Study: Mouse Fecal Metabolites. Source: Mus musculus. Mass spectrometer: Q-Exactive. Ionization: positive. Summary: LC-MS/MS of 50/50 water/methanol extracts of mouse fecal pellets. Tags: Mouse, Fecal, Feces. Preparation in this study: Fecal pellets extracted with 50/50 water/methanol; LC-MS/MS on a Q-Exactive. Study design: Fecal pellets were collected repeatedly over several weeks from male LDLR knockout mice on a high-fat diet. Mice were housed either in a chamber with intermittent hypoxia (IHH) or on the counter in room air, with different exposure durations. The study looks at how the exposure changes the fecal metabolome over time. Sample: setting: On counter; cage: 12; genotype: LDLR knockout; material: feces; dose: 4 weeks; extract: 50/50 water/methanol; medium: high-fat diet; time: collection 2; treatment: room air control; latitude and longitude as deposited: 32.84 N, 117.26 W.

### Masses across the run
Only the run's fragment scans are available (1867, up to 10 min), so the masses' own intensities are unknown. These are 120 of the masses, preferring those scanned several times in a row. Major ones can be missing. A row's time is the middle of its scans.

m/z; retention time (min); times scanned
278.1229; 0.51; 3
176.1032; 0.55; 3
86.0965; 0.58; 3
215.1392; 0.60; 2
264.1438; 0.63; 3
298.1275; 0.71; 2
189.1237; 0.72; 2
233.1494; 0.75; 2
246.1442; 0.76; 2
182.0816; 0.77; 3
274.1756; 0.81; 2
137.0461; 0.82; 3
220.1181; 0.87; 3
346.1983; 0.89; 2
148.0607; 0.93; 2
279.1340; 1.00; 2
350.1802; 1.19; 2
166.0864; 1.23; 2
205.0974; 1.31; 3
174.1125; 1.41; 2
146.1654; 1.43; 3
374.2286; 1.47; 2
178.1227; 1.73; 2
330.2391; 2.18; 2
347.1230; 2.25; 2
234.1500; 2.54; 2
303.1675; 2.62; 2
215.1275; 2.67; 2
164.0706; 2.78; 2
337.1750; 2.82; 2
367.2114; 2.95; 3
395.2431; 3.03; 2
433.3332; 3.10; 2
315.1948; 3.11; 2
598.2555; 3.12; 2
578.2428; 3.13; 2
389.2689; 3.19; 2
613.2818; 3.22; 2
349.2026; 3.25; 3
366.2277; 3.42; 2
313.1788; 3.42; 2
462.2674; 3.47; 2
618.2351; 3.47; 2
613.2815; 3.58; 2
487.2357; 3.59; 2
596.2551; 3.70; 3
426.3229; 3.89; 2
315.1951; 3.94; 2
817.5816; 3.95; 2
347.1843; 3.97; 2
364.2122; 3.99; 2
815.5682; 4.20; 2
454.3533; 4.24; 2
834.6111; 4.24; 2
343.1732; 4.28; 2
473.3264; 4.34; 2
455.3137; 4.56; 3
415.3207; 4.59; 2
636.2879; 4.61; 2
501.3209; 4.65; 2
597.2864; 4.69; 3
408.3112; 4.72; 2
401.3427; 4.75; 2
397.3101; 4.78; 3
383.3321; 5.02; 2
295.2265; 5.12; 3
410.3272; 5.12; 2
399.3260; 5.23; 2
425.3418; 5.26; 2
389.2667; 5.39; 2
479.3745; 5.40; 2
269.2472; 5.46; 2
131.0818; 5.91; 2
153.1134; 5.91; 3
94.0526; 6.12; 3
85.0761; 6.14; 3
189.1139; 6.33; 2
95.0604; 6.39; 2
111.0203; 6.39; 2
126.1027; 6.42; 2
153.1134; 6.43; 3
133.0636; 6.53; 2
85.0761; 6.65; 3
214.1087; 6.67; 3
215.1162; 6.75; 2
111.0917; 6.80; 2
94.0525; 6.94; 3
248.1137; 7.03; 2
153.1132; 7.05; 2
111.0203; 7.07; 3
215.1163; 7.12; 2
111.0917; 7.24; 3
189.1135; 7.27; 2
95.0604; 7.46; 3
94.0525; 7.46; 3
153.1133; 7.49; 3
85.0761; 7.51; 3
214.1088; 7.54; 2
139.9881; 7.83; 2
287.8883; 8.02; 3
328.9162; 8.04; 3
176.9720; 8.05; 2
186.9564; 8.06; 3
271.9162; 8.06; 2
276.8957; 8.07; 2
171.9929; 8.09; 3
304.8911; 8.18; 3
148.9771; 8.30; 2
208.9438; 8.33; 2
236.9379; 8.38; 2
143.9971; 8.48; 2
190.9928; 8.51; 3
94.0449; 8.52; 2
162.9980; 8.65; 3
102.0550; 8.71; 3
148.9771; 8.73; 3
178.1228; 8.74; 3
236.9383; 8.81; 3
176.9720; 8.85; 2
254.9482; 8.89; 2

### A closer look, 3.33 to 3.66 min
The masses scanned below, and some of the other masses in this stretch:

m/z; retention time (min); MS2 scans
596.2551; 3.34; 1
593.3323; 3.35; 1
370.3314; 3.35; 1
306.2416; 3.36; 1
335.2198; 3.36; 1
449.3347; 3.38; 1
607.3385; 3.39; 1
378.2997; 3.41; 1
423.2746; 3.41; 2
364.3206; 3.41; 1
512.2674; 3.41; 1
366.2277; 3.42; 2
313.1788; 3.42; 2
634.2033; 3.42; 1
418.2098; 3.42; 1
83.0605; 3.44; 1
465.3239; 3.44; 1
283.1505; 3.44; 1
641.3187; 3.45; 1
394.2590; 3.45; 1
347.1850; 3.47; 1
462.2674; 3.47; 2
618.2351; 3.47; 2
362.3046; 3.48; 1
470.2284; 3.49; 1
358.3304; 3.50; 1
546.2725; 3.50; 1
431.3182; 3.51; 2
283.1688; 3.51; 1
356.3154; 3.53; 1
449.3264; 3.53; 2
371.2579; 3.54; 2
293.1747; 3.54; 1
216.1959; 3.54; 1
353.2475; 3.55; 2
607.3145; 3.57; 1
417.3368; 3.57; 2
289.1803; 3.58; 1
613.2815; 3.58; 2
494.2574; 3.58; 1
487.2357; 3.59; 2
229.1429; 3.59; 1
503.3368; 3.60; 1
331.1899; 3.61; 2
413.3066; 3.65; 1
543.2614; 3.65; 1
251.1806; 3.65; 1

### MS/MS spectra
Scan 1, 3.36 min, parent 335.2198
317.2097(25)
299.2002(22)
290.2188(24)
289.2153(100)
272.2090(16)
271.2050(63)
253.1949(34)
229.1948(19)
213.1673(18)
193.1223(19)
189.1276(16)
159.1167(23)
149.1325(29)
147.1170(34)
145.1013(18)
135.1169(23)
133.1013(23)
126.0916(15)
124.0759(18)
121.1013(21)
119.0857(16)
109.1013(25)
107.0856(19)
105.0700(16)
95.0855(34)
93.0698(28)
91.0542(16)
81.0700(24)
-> Likely formula C20H30O4 ([M+H]+, ion C20H31O4+). Estimated probability 0.95.
Peak assignments:
m/z 317.2097 C20H29O3+ (H2O lost)
m/z 299.2002 C20H27O2+ (2 H2O lost)
m/z 289.2153 C19H29O2+ (CH2O2 lost)
m/z 271.2050 C19H27O+ (CH2O2 + H2O lost)
m/z 253.1949 C19H25+
m/z 229.1948 C17H25+ (C3H6O4 lost)
m/z 193.1223 C12H17O2+ (C8H14O2 lost)
m/z 189.1276 C13H17O+ (C7H14O3 lost)
m/z 159.1167 C12H15+ (C8H16O4 lost)
m/z 149.1325 C11H17+ (C9H14O4 lost)
m/z 147.1170 C11H15+ (C9H16O4 lost)
m/z 145.1013 C11H13+ (C9H18O4 lost)
m/z 135.1169 C10H15+
m/z 133.1013 C10H13+
m/z 121.1013 C9H13+
m/z 119.0857 C9H11+
m/z 109.1013 C8H13+
m/z 107.0856 C8H11+
m/z 105.0700 C8H9+
m/z 95.0855 C7H11+
m/z 93.0698 C7H9+
m/z 91.0542 C7H7+
m/z 81.0700 C6H9+
Chance of each structure for C20H30O4 [M+H]+:
Agathic acid, C=C1CCC2C(C)(C(=O)O)CCCC2(C)C1CCC(C)=CC(=O)O (17%)
C=CC1(C)CC(O)C2(CCC3C(C)(C(=O)O)CCCC3(C)C2=O)C1 (11%)
CC1(C(=O)O)CCCC2(C)C3CCC4CC3(CCC12)CC4C(=O)O (7%)
not listed (65%)

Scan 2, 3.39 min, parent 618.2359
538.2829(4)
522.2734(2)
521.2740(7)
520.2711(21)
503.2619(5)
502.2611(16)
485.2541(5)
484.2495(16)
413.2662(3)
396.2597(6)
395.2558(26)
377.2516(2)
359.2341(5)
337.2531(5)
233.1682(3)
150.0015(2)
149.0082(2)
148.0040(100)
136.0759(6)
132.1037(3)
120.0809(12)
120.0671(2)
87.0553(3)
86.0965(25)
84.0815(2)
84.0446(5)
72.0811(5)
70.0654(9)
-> [M+Na]+ of C26H45NO10S2; a weak lead is 3-Sulfocholyltaurine, CC(CCC(=O)NCCS(=O)(=O)O)C1CCC2C3C(O)CC4CC(OS(=O)(=O)O)CCC4(C)C3CC(O)C12C or something close to it. Estimated probability 0.51. Likely class: Steroids and steroid derivatives.
Peak assignments:
m/z 538.2829 C26H45NNaO7S+ (SO3 lost)
m/z 520.2711 C26H43NNaO6S+ (H2O4S lost)
m/z 136.0759 C8H10NO+
m/z 120.0809 C8H10N+
m/z 86.0965 C5H12N+
m/z 84.0446 C4H6NO+
m/z 72.0811 C4H10N+
m/z 70.0654 C4H8N+
Chance of each structure for C26H45NO10S2 [M+Na]+:
3-Sulfocholyltaurine, CC(CCC(=O)NCCS(=O)(=O)O)C1CCC2C3C(O)CC4CC(OS(=O)(=O)O)CCC4(C)C3CC(O)C12C (13%)
CC(CCC(=O)NCCS(=O)(=O)O)C1CCC2C3C(OS(=O)(=O)O)CC4CC(O)CCC4(C)C3CC(O)C12C (9%)
CC(CCC(=O)NCCS(=O)(=O)O)C1CCC2C3C(OS(=O)(=O)O)C(O)C4CC(O)CCC4(C)C3CCC12C (7%)
not listed (71%)

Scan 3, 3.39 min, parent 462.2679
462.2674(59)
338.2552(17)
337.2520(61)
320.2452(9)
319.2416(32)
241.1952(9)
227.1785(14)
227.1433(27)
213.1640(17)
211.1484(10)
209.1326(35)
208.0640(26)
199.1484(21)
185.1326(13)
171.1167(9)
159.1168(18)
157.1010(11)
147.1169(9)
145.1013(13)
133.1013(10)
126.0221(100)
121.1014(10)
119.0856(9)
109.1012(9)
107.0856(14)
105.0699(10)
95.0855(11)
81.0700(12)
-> Level 3: related to the [M+H-2H2O]+ ion of Taurodeoxycholic acid, CC(CCC(=O)NCCS(=O)(=O)O)C1CCC2C3CCC4CC(O)CCC4(C)C3CC(O)C12C, with -H2 (-2.0157 Da). (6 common, 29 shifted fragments) Ion formula C26H40NO4S+. The scaffold is a hypothesis.
Peak assignments:
m/z 462.2674 precursor
m/z 337.2520 C24H33O+ (C2H7NO3S lost)
m/z 319.2416 C24H31+
m/z 241.1952 C18H25+
m/z 227.1785 C17H23+
m/z 227.1433 C16H19O+
m/z 213.1640 C16H21+
m/z 211.1484 C16H19+
m/z 209.1326 C16H17+
m/z 208.0640 C7H14NO4S+
m/z 199.1484 C15H19+
m/z 185.1326 C14H17+
m/z 171.1167 C13H15+
m/z 159.1168 C12H15+
m/z 157.1010 C12H13+
m/z 147.1169 C11H15+
m/z 145.1013 C11H13+
m/z 133.1013 C10H13+
m/z 126.0221 C2H8NO3S+
m/z 121.1014 C9H13+
m/z 119.0856 C9H11+
m/z 109.1012 C8H13+
m/z 107.0856 C8H11+
m/z 105.0699 C8H9+

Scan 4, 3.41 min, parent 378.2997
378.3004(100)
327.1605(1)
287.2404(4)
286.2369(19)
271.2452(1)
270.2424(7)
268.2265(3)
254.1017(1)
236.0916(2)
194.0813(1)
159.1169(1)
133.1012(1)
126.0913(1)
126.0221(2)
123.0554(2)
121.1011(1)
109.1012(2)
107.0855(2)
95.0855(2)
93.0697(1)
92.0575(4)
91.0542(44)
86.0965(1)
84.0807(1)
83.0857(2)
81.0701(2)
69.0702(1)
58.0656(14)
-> Ion formula C23H40NO3+; adduct and structure open. Estimated probability 1.00.
Peak assignments:
m/z 378.3004 precursor
m/z 286.2369 C16H32NO3+ (C7H8 lost)
m/z 270.2424 C16H32NO2+ (C7H8O lost)
m/z 268.2265 C16H30NO2+ (C7H10O lost)
m/z 109.1012 C8H13+
m/z 95.0855 C7H11+
m/z 91.0542 C7H7+
m/z 58.0656 C3H8N+

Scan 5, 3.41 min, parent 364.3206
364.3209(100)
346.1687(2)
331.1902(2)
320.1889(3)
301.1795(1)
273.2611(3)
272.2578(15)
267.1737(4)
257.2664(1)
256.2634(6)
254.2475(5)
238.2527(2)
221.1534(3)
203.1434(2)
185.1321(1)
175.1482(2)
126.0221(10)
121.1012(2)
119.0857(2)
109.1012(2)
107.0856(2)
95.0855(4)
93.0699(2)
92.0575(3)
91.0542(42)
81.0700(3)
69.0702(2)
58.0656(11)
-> Ion formula C23H42NO2+; adduct and structure open. Estimated probability 0.95.
Peak assignments:
m/z 364.3209 precursor
m/z 272.2578 C16H34NO2+ (C7H8 lost)
m/z 256.2634 C16H34NO+ (C7H8O lost)
m/z 254.2475 C16H32NO+ (C7H10O lost)
m/z 238.2527 C16H32N+ (C7H10O2 lost)
m/z 221.1534 C14H21O2+ (C9H21N lost)
m/z 175.1482 C13H19+ (C10H23NO2 lost)
m/z 121.1012 C9H13+
m/z 119.0857 C9H11+
m/z 109.1012 C8H13+
m/z 107.0856 C8H11+
m/z 95.0855 C7H11+
m/z 93.0699 C7H9+
m/z 91.0542 C7H7+
m/z 81.0700 C6H9+
m/z 69.0702 C5H9+
m/z 58.0656 C3H8N+
Chance of each structure for C23H42NO2 [M]+:
benzoxonium chloride, CCCCCCCCCCCC[N+](CCO)(CCO)Cc1ccccc1 (14%)
C[N+](C)(CCCCCCCCCCCCC(O)CO)Cc1ccccc1 (in silico) (5%)
not listed (81%)

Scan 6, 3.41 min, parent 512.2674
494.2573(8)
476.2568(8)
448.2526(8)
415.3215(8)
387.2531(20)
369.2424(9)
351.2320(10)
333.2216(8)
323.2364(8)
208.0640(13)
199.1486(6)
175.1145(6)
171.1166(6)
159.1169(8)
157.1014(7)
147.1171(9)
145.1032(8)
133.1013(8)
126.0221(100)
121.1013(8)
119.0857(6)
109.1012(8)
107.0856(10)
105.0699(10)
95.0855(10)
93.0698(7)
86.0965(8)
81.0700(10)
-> Level 3: related to the [M+H-2H2O]+ ion of taurohyocholic acid, CC(CCC(=O)NCCS(=O)(=O)O)C1CCC2C3C(O)C(O)C4CC(O)CCC4(C)C3CCC12C, with +O2 (+31.9898 Da). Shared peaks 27, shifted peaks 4. Ion formula C26H42NO7S+. The link is tentative.
Peak assignments:
m/z 494.2573 C26H40NO6S+ (H2O lost)
m/z 387.2531 C24H35O4+ (C2H7NO3S lost)
m/z 369.2424 C24H33O3+
m/z 351.2320 C24H31O2+
m/z 208.0640 C7H14NO4S+
m/z 199.1486 C15H19+
m/z 175.1145 C9H19OS+
m/z 171.1166 C13H15+
m/z 159.1169 C12H15+
m/z 157.1014 C12H13+
m/z 147.1171 C11H15+
m/z 133.1013 C10H13+
m/z 126.0221 C2H8NO3S+
m/z 121.1013 C9H13+
m/z 119.0857 C9H11+
m/z 109.1012 C8H13+
m/z 107.0856 C8H11+
m/z 105.0699 C8H9+
m/z 95.0855 C7H11+
m/z 93.0698 C7H9+
m/z 81.0700 C6H9+

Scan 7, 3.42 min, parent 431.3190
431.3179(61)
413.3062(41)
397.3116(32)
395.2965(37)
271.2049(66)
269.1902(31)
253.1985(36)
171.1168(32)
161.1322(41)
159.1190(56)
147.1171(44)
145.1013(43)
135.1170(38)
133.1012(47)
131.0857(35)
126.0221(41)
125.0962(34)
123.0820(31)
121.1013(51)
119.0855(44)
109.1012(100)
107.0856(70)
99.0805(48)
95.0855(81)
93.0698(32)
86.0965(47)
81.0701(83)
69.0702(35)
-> Losses from the precursor: 2 H2O to 395.2965. Fragments with one fitting formula: 171.1168 C13H15+, 161.1322 C12H17+, 147.1171 C11H15+, 145.1013 C11H13+, 135.1170 C10H15+, 133.1012 C10H13+, 131.0857 C10H11+, 121.1013 C9H13+, 119.0855 C9H11+, 109.1012 C8H13+, 107.0856 C8H11+, 95.0855 C7H11+, 93.0698 C7H9+, 86.0965 C5H12N+, 81.0701 C6H9+, 69.0702 C5H9+. No confident formula. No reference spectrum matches.

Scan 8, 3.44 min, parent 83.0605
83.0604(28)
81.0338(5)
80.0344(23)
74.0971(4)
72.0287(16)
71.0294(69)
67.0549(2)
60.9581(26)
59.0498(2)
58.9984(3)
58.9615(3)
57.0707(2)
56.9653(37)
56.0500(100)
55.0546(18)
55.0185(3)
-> Ion formula C4H7N2+; adduct and structure open. A better scan would help confirm this. Much of the strong signal is not assigned to this ion.

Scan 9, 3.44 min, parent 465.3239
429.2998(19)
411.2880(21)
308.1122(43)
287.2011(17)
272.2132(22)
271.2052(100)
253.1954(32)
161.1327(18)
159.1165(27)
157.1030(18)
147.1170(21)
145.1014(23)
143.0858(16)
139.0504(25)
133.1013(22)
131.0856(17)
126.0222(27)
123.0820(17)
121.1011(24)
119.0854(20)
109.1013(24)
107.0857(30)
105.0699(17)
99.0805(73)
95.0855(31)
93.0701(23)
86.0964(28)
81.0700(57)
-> Fragments with one fitting formula: 161.1327 C12H17+, 159.1165 C12H15+, 147.1170 C11H15+, 145.1014 C11H13+, 143.0858 C11H11+, 133.1013 C10H13+, 131.0856 C10H11+, 121.1011 C9H13+, 119.0854 C9H11+, 109.1013 C8H13+, 107.0857 C8H11+, 105.0699 C8H9+, 95.0855 C7H11+, 93.0701 C7H9+, 86.0964 C5H12N+, 81.0700 C6H9+. No confident formula. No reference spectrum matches.

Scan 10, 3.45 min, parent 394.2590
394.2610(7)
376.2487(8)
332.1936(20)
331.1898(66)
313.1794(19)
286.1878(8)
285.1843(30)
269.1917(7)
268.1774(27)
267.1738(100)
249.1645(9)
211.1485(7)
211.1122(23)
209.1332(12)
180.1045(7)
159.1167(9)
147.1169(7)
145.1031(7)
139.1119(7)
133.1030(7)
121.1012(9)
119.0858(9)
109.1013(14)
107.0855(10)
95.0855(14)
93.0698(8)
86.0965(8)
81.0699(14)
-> Ion formula C22H36NO5+; adduct and structure open. Estimated probability 0.99. Likely class: Prenol lipids.
Peak assignments:
m/z 394.2610 precursor
m/z 376.2487 C22H34NO4+ (H2O lost)
m/z 331.1898 C20H27O4+
m/z 313.1794 C20H25O3+
m/z 285.1843 C19H25O2+
m/z 269.1917 C19H25O+
m/z 267.1738 C19H23O+
m/z 249.1645 C19H21+
m/z 211.1485 C16H19+
m/z 211.1122 C15H15O+
m/z 209.1332 C16H17+
m/z 159.1167 C12H15+
m/z 147.1169 C11H15+
m/z 139.1119 C9H15O+
m/z 121.1012 C9H13+
m/z 119.0858 C9H11+
m/z 109.1013 C8H13+
m/z 107.0855 C8H11+
m/z 95.0855 C7H11+
m/z 93.0698 C7H9+
m/z 81.0699 C6H9+

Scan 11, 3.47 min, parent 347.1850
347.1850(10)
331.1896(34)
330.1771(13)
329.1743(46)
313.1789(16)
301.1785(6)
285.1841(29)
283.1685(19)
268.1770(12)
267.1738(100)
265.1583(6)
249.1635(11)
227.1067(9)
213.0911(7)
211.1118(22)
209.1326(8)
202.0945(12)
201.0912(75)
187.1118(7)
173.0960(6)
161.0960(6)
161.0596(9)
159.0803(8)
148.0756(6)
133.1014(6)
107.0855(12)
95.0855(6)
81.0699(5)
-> Ion formula C20H27O5+; adduct and structure open. Estimated probability 1.00.
Peak assignments:
m/z 347.1850 precursor
m/z 329.1743 C20H25O4+ (H2O lost)
m/z 301.1785 C19H25O3+ (CH2O2 lost)
m/z 285.1841 C19H25O2+ (CH2O3 lost)
m/z 283.1685 C19H23O2+ (CH2O2 + H2O lost)
m/z 267.1738 C19H23O+ (CH4O4 lost)
m/z 265.1583 C19H21O+
m/z 249.1635 C19H21+
m/z 227.1067 C15H15O2+ (C5H12O3 lost)
m/z 213.0911 C14H13O2+ (C6H14O3 lost)
m/z 211.1118 C15H15O+ (C5H12O4 lost)
m/z 209.1326 C16H17+ (C4H10O5 lost)
m/z 201.0912 C13H13O2+ (C7H14O3 lost)
m/z 187.1118 C13H15O+ (C7H12O4 lost)
m/z 173.0960 C12H13O+ (C8H14O4 lost)
m/z 161.0960 C11H13O+ (C9H14O4 lost)
m/z 161.0596 C10H9O2+ (C10H18O3 lost)
m/z 159.0803 C11H11O+ (C9H16O4 lost)
m/z 133.1014 C10H13+
m/z 107.0855 C8H11+
m/z 95.0855 C7H11+
m/z 81.0699 C6H9+

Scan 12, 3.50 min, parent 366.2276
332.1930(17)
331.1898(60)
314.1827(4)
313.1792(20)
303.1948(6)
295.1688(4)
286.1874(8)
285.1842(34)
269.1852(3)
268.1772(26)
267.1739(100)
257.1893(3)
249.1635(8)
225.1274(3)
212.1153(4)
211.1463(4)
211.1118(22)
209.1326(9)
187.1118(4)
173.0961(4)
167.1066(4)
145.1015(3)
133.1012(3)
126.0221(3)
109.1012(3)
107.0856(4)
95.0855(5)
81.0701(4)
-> Likely formula C20H28O5 ([M+NH4]+, ion C20H32NO5+). Estimated probability 0.94.
Peak assignments:
m/z 331.1898 C20H27O4+ (H2O + NH3 lost)
m/z 313.1792 C20H25O3+ (2 H2O + NH3 lost)
m/z 303.1948 C19H27O3+ (CH5NO2 lost)
m/z 285.1842 C19H25O2+
m/z 267.1739 C19H23O+
m/z 249.1635 C19H21+
m/z 187.1118 C13H15O+ (C7H17NO4 lost)
m/z 107.0856 C8H11+
m/z 95.0855 C7H11+
m/z 81.0701 C6H9+

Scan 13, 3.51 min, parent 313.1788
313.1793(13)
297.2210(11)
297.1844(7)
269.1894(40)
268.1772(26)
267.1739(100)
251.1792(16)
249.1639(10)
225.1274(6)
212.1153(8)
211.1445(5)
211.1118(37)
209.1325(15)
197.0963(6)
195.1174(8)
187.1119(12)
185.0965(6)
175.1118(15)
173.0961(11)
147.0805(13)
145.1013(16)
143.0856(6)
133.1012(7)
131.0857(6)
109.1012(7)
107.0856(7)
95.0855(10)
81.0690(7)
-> Appears at about the same time as scan 12, and together they fit one molecule, C20H28O5, as [M+NH4]+ there and [M+H-2H2O]+ here. That would make the ion C20H25O3+.
Peak assignments:
m/z 313.1793 precursor
m/z 269.1894 C19H25O+ (CO2 lost)
m/z 267.1739 C19H23O+ (CH2O2 lost)
m/z 251.1792 C19H23+ (CH2O3 lost)
m/z 249.1639 C19H21+ (CH2O2 + H2O lost)
m/z 225.1274 C16H17O+ (C4H8O2 lost)
m/z 211.1118 C15H15O+ (C5H10O2 lost)
m/z 209.1325 C16H17+ (C4H8O3 lost)
m/z 197.0963 C14H13O+ (C6H12O2 lost)
m/z 195.1174 C15H15+ (C5H10O3 lost)
m/z 187.1119 C13H15O+ (C7H10O2 lost)
m/z 185.0965 C13H13O+ (C7H12O2 lost)
m/z 175.1118 C12H15O+ (C8H10O2 lost)
m/z 173.0961 C12H13O+ (C8H12O2 lost)
m/z 147.0805 C10H11O+ (C10H14O2 lost)
m/z 145.1013 C11H13+ (C9H12O3 lost)
m/z 143.0856 C11H11+ (C9H14O3 lost)
m/z 133.1012 C10H13+ (C10H12O3 lost)
m/z 131.0857 C10H11+ (C10H14O3 lost)
m/z 109.1012 C8H13+
m/z 107.0856 C8H11+
m/z 95.0855 C7H11+
m/z 81.0690 C6H9+

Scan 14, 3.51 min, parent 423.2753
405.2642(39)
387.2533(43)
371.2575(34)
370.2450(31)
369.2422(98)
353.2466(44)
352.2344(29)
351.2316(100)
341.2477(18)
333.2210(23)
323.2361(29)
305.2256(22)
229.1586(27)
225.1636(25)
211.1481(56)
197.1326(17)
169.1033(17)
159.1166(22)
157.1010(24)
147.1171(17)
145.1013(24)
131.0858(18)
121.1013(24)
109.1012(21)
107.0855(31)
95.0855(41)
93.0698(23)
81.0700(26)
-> Level 3: related to the [M+H]+ ion of 3-alpha-7-beta-12-keto, CC(CCC(=O)O)C1CCC2C3C(O)CC4CC(O)CCC4(C)C3CC(=O)C12C, with +O (+15.9949 Da). (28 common, 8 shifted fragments) Formula C24H38O6, [M+H]+. The link is tentative.
Peak assignments:
m/z 405.2642 C24H37O5+ (H2O lost)
m/z 387.2533 C24H35O4+ (2 H2O lost)
m/z 369.2422 C24H33O3+ (3 H2O lost)
m/z 351.2316 C24H31O2+
m/z 341.2477 C23H33O2+
m/z 333.2210 C24H29O+
m/z 323.2361 C23H31O+
m/z 229.1586 C16H21O+ (C8H18O5 lost)
m/z 225.1636 C17H21+
m/z 211.1481 C16H19+
m/z 197.1326 C15H17+
m/z 159.1166 C12H15+
m/z 157.1010 C12H13+
m/z 147.1171 C11H15+
m/z 145.1013 C11H13+
m/z 131.0858 C10H11+
m/z 121.1013 C9H13+
m/z 109.1012 C8H13+
m/z 107.0855 C8H11+
m/z 95.0855 C7H11+
m/z 93.0698 C7H9+
m/z 81.0700 C6H9+

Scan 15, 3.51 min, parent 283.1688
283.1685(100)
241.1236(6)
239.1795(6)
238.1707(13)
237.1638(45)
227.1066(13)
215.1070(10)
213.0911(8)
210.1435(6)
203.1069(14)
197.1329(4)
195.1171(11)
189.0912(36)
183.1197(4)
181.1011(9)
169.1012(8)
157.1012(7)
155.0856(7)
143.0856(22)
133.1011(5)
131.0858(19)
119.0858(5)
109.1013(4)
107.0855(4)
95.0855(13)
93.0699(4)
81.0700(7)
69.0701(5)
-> Ion formula C19H23O2+; adduct and structure open. Estimated probability 0.90.
Peak assignments:
m/z 283.1685 precursor
m/z 241.1236 C16H17O2+ (C3H6 lost)
m/z 239.1795 C18H23+ (CO2 lost)
m/z 238.1707 C18H22+•
m/z 237.1638 C18H21+ (CH2O2 lost)
m/z 227.1066 C15H15O2+ (C4H8 lost)
m/z 215.1070 C14H15O2+ (C5H8 lost)
m/z 213.0911 C14H13O2+ (C5H10 lost)
m/z 203.1069 C13H15O2+ (C6H8 lost)
m/z 197.1329 C15H17+ (C4H6O2 lost)
m/z 195.1171 C15H15+ (C4H8O2 lost)
m/z 189.0912 C12H13O2+ (C7H10 lost)
m/z 181.1011 C14H13+ (C5H10O2 lost)
m/z 169.1012 C13H13+ (C6H10O2 lost)
m/z 157.1012 C12H13+ (C7H10O2 lost)
m/z 155.0856 C12H11+ (C7H12O2 lost)
m/z 143.0856 C11H11+ (C8H12O2 lost)
m/z 133.1011 C10H13+ (C9H10O2 lost)
m/z 131.0858 C10H11+ (C9H12O2 lost)
m/z 119.0858 C9H11+ (C10H12O2 lost)
m/z 109.1013 C8H13+ (C11H10O2 lost)
m/z 107.0855 C8H11+ (C11H12O2 lost)
m/z 95.0855 C7H11+ (C12H12O2 lost)
m/z 93.0699 C7H9+ (C12H14O2 lost)
m/z 81.0700 C6H9+
m/z 69.0701 C5H9+

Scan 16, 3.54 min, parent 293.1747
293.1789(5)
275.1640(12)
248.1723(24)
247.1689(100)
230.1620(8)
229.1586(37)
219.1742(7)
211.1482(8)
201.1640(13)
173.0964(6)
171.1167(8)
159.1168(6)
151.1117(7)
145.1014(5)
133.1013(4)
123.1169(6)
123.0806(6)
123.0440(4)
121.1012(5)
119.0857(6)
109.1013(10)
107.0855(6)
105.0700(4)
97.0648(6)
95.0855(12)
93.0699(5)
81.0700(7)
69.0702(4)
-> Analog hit: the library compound | CC(C(=O)O)=C1CCC2(C)CCC(O)C(C)C2C1=O | [M+H]+ | delta +26.0157 | +C2H2. 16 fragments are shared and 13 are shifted. Likely C17H24O4, observed as [M+H]+. Probably C2H2 more (two carbons and a double bond); the site is not known. Treat the relationship as a lead only.
Peak assignments:
m/z 275.1640 C17H23O3+ (H2O lost)
m/z 247.1689 C16H23O2+ (CH2O2 lost)
m/z 229.1586 C16H21O+ (CH2O2 + H2O lost)
m/z 219.1742 C15H23O+ (C2H2O3 lost)
m/z 211.1482 C16H19+
m/z 201.1640 C15H21+ (C2H4O4 lost)
m/z 173.0964 C12H13O+ (C5H12O3 lost)
m/z 171.1167 C13H15+ (C4H10O4 lost)
m/z 159.1168 C12H15+ (C5H10O4 lost)
m/z 151.1117 C10H15O+ (C7H10O3 lost)
m/z 145.1014 C11H13+ (C6H12O4 lost)
m/z 133.1013 C10H13+ (C7H12O4 lost)
m/z 123.0806 C8H11O+ (C9H14O3 lost)
m/z 121.1012 C9H13+ (C8H12O4 lost)
m/z 119.0857 C9H11+ (C8H14O4 lost)
m/z 109.1013 C8H13+ (C9H12O4 lost)
m/z 107.0855 C8H11+ (C9H14O4 lost)
m/z 105.0700 C8H9+ (C9H16O4 lost)
m/z 97.0648 C6H9O+ (C11H16O3 lost)
m/z 95.0855 C7H11+ (C10H14O4 lost)
m/z 93.0699 C7H9+
m/z 81.0700 C6H9+
m/z 69.0702 C5H9+

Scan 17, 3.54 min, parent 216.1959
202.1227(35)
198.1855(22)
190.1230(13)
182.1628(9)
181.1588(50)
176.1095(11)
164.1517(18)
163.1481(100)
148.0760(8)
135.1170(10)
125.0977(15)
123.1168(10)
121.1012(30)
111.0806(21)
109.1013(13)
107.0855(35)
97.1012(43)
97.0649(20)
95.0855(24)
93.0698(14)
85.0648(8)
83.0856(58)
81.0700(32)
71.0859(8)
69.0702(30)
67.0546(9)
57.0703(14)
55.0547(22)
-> Ion formula C12H26NO2+; adduct and structure open. Estimated probability 1.00. Likely class: Fatty Acyls.
Peak assignments:
m/z 198.1855 C12H24NO+ (H2O lost)
m/z 181.1588 C12H21O+ (H2O + NH3 lost)
m/z 163.1481 C12H19+ (2 H2O + NH3 lost)
m/z 135.1170 C10H15+
m/z 123.1168 C9H15+
m/z 121.1012 C9H13+
m/z 111.0806 C7H11O+
m/z 109.1013 C8H13+
m/z 107.0855 C8H11+
m/z 97.1012 C7H13+ (C5H13NO2 lost)
m/z 97.0649 C6H9O+
m/z 95.0855 C7H11+
m/z 93.0698 C7H9+
m/z 85.0648 C5H9O+ (C7H17NO lost)
m/z 83.0856 C6H11+ (C6H15NO2 lost)
m/z 81.0700 C6H9+
m/z 71.0859 C5H11+ (C7H15NO2 lost)
m/z 69.0702 C5H9+ (C7H17NO2 lost)
m/z 67.0546 C5H7+
m/z 57.0703 C4H9+ (C8H17NO2 lost)
m/z 55.0547 C4H7+ (C8H19NO2 lost)

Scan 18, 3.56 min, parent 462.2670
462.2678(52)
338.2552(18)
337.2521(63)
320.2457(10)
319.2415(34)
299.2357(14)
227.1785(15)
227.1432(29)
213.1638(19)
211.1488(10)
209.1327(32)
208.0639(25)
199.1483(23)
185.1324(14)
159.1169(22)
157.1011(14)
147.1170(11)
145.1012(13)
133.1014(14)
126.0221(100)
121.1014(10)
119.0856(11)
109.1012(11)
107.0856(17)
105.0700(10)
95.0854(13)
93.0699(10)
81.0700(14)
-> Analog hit: Taurodeoxycholic acid | CC(CCC(=O)NCCS(=O)(=O)O)C1CCC2C3CCC4CC(O)CCC4(C)C3CC(O)C12C | [M+H-2H2O]+ | delta -2.0157 | -H2. 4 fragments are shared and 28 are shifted. That gives C26H40NO4S+. The formula is firmer than the structure.
Peak assignments:
m/z 462.2678 precursor
m/z 337.2521 C24H33O+ (C2H7NO3S lost)
m/z 319.2415 C24H31+
m/z 227.1785 C17H23+
m/z 227.1432 C16H19O+
m/z 213.1638 C16H21+
m/z 211.1488 C16H19+
m/z 209.1327 C16H17+
m/z 208.0639 C7H14NO4S+
m/z 199.1483 C15H19+
m/z 185.1324 C14H17+
m/z 159.1169 C12H15+
m/z 157.1011 C12H13+
m/z 147.1170 C11H15+
m/z 145.1012 C11H13+
m/z 133.1014 C10H13+
m/z 126.0221 C2H8NO3S+
m/z 121.1014 C9H13+
m/z 119.0856 C9H11+
m/z 109.1012 C8H13+
m/z 107.0856 C8H11+
m/z 105.0700 C8H9+

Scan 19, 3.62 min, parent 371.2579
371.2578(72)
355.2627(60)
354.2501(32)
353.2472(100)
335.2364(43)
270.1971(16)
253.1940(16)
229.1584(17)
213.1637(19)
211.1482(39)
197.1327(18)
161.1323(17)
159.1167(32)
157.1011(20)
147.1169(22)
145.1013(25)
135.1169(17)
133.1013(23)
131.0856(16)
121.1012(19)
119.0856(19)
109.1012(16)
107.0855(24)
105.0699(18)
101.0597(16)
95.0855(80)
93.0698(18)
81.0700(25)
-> Ion formula C24H35O3+; adduct and structure open. Estimated probability 1.00. Likely class: Steroids and steroid derivatives.
Peak assignments:
m/z 371.2578 precursor
m/z 353.2472 C24H33O2+ (H2O lost)
m/z 335.2364 C24H31O+ (2 H2O lost)
m/z 270.1971 C19H26O+•
m/z 253.1940 C19H25+ (C5H10O3 lost)
m/z 229.1584 C16H21O+ (C8H14O2 lost)
m/z 213.1637 C16H21+ (C8H14O3 lost)
m/z 211.1482 C16H19+ (C8H16O3 lost)
m/z 197.1327 C15H17+ (C9H18O3 lost)
m/z 161.1323 C12H17+
m/z 159.1167 C12H15+
m/z 157.1011 C12H13+
m/z 147.1169 C11H15+
m/z 145.1013 C11H13+
m/z 135.1169 C10H15+
m/z 133.1013 C10H13+
m/z 131.0856 C10H11+
m/z 121.1012 C9H13+
m/z 119.0856 C9H11+
m/z 109.1012 C8H13+
m/z 107.0855 C8H11+
m/z 105.0699 C8H9+
m/z 101.0597 C5H9O2+
m/z 95.0855 C7H11+
m/z 93.0698 C7H9+
m/z 81.0700 C6H9+

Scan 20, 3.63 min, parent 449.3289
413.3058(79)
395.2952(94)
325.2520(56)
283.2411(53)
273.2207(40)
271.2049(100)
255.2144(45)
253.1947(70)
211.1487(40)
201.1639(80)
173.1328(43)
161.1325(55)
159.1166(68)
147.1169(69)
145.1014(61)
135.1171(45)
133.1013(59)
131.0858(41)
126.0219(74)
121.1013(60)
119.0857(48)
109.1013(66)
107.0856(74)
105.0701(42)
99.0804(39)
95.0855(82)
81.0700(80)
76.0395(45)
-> Ion formula C27H45O5+; adduct and structure open. Estimated probability 0.99.
Peak assignments:
m/z 413.3058 C27H41O3+ (2 H2O lost)
m/z 395.2952 C27H39O2+ (3 H2O lost)
m/z 283.2411 C21H31+ (C6H14O5 lost)
m/z 273.2207 C19H29O+ (C8H16O4 lost)
m/z 271.2049 C19H27O+ (C8H18O4 lost)
m/z 211.1487 C16H19+
m/z 201.1639 C15H21+
m/z 173.1328 C13H17+
m/z 161.1325 C12H17+
m/z 159.1166 C12H15+
m/z 147.1169 C11H15+
m/z 145.1014 C11H13+
m/z 135.1171 C10H15+
m/z 133.1013 C10H13+
m/z 131.0858 C10H11+
m/z 121.1013 C9H13+
m/z 119.0857 C9H11+
m/z 109.1013 C8H13+
m/z 107.0856 C8H11+
m/z 105.0701 C8H9+
m/z 99.0804 C6H11O+
m/z 95.0855 C7H11+
m/z 81.0700 C6H9+

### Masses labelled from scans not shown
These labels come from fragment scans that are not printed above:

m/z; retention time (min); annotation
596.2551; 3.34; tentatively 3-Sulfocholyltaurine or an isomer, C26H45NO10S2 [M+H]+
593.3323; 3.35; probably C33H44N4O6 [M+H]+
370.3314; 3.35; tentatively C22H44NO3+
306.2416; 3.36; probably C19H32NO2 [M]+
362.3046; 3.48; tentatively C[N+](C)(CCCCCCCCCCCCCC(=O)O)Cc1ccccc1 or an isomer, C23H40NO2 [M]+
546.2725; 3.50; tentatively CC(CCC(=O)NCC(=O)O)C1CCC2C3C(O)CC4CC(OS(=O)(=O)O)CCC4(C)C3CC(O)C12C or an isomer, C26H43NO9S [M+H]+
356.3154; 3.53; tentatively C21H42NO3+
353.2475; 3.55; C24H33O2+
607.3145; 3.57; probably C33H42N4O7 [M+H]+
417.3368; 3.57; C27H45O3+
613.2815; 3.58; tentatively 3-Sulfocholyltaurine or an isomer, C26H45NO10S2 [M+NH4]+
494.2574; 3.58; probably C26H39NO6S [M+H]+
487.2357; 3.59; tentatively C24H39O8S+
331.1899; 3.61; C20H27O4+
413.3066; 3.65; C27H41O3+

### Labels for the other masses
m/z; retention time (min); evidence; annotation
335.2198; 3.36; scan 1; probably C20H30O4 [M+H]+
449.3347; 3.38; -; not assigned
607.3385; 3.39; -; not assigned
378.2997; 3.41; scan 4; C23H40NO3+
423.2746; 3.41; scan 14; probably C24H38O6 [M+H]+
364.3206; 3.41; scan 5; C23H42NO2+
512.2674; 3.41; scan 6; C26H42NO7S+
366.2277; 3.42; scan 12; probably C20H28O5 [M+NH4]+
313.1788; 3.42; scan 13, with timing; probably [M+H-2H2O]+ of the molecule that gives 366.2277 (C20H28O5)
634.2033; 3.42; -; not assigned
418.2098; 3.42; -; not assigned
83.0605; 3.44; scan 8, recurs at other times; probably C4H7N2+ (the spectrum may be mixed) (perhaps background, or a peak's tail)
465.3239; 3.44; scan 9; not assigned
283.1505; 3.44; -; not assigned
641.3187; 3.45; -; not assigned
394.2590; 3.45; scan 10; C22H36NO5+
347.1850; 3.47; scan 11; C20H27O5+
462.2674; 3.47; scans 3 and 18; C26H40NO4S+
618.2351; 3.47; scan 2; tentatively 3-Sulfocholyltaurine or an isomer, C26H45NO10S2 [M+Na]+
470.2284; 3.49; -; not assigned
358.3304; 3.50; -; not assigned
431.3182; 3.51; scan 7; not assigned
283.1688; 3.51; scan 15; C19H23O2+
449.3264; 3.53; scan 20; C27H45O5+
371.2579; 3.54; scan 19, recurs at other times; C24H35O3+ (perhaps background, or a peak's tail)
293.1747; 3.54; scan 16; probably C17H24O4 [M+H]+
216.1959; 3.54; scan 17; C12H26NO2+
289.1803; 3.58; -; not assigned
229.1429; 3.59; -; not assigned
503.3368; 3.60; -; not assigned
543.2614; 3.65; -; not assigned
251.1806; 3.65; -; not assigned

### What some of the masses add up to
- At 3.42 min, 2 masses probably come from one molecule, C20H28O5: 366.2277 [M+NH4]+ and 313.1788 [M+H-2H2O]+.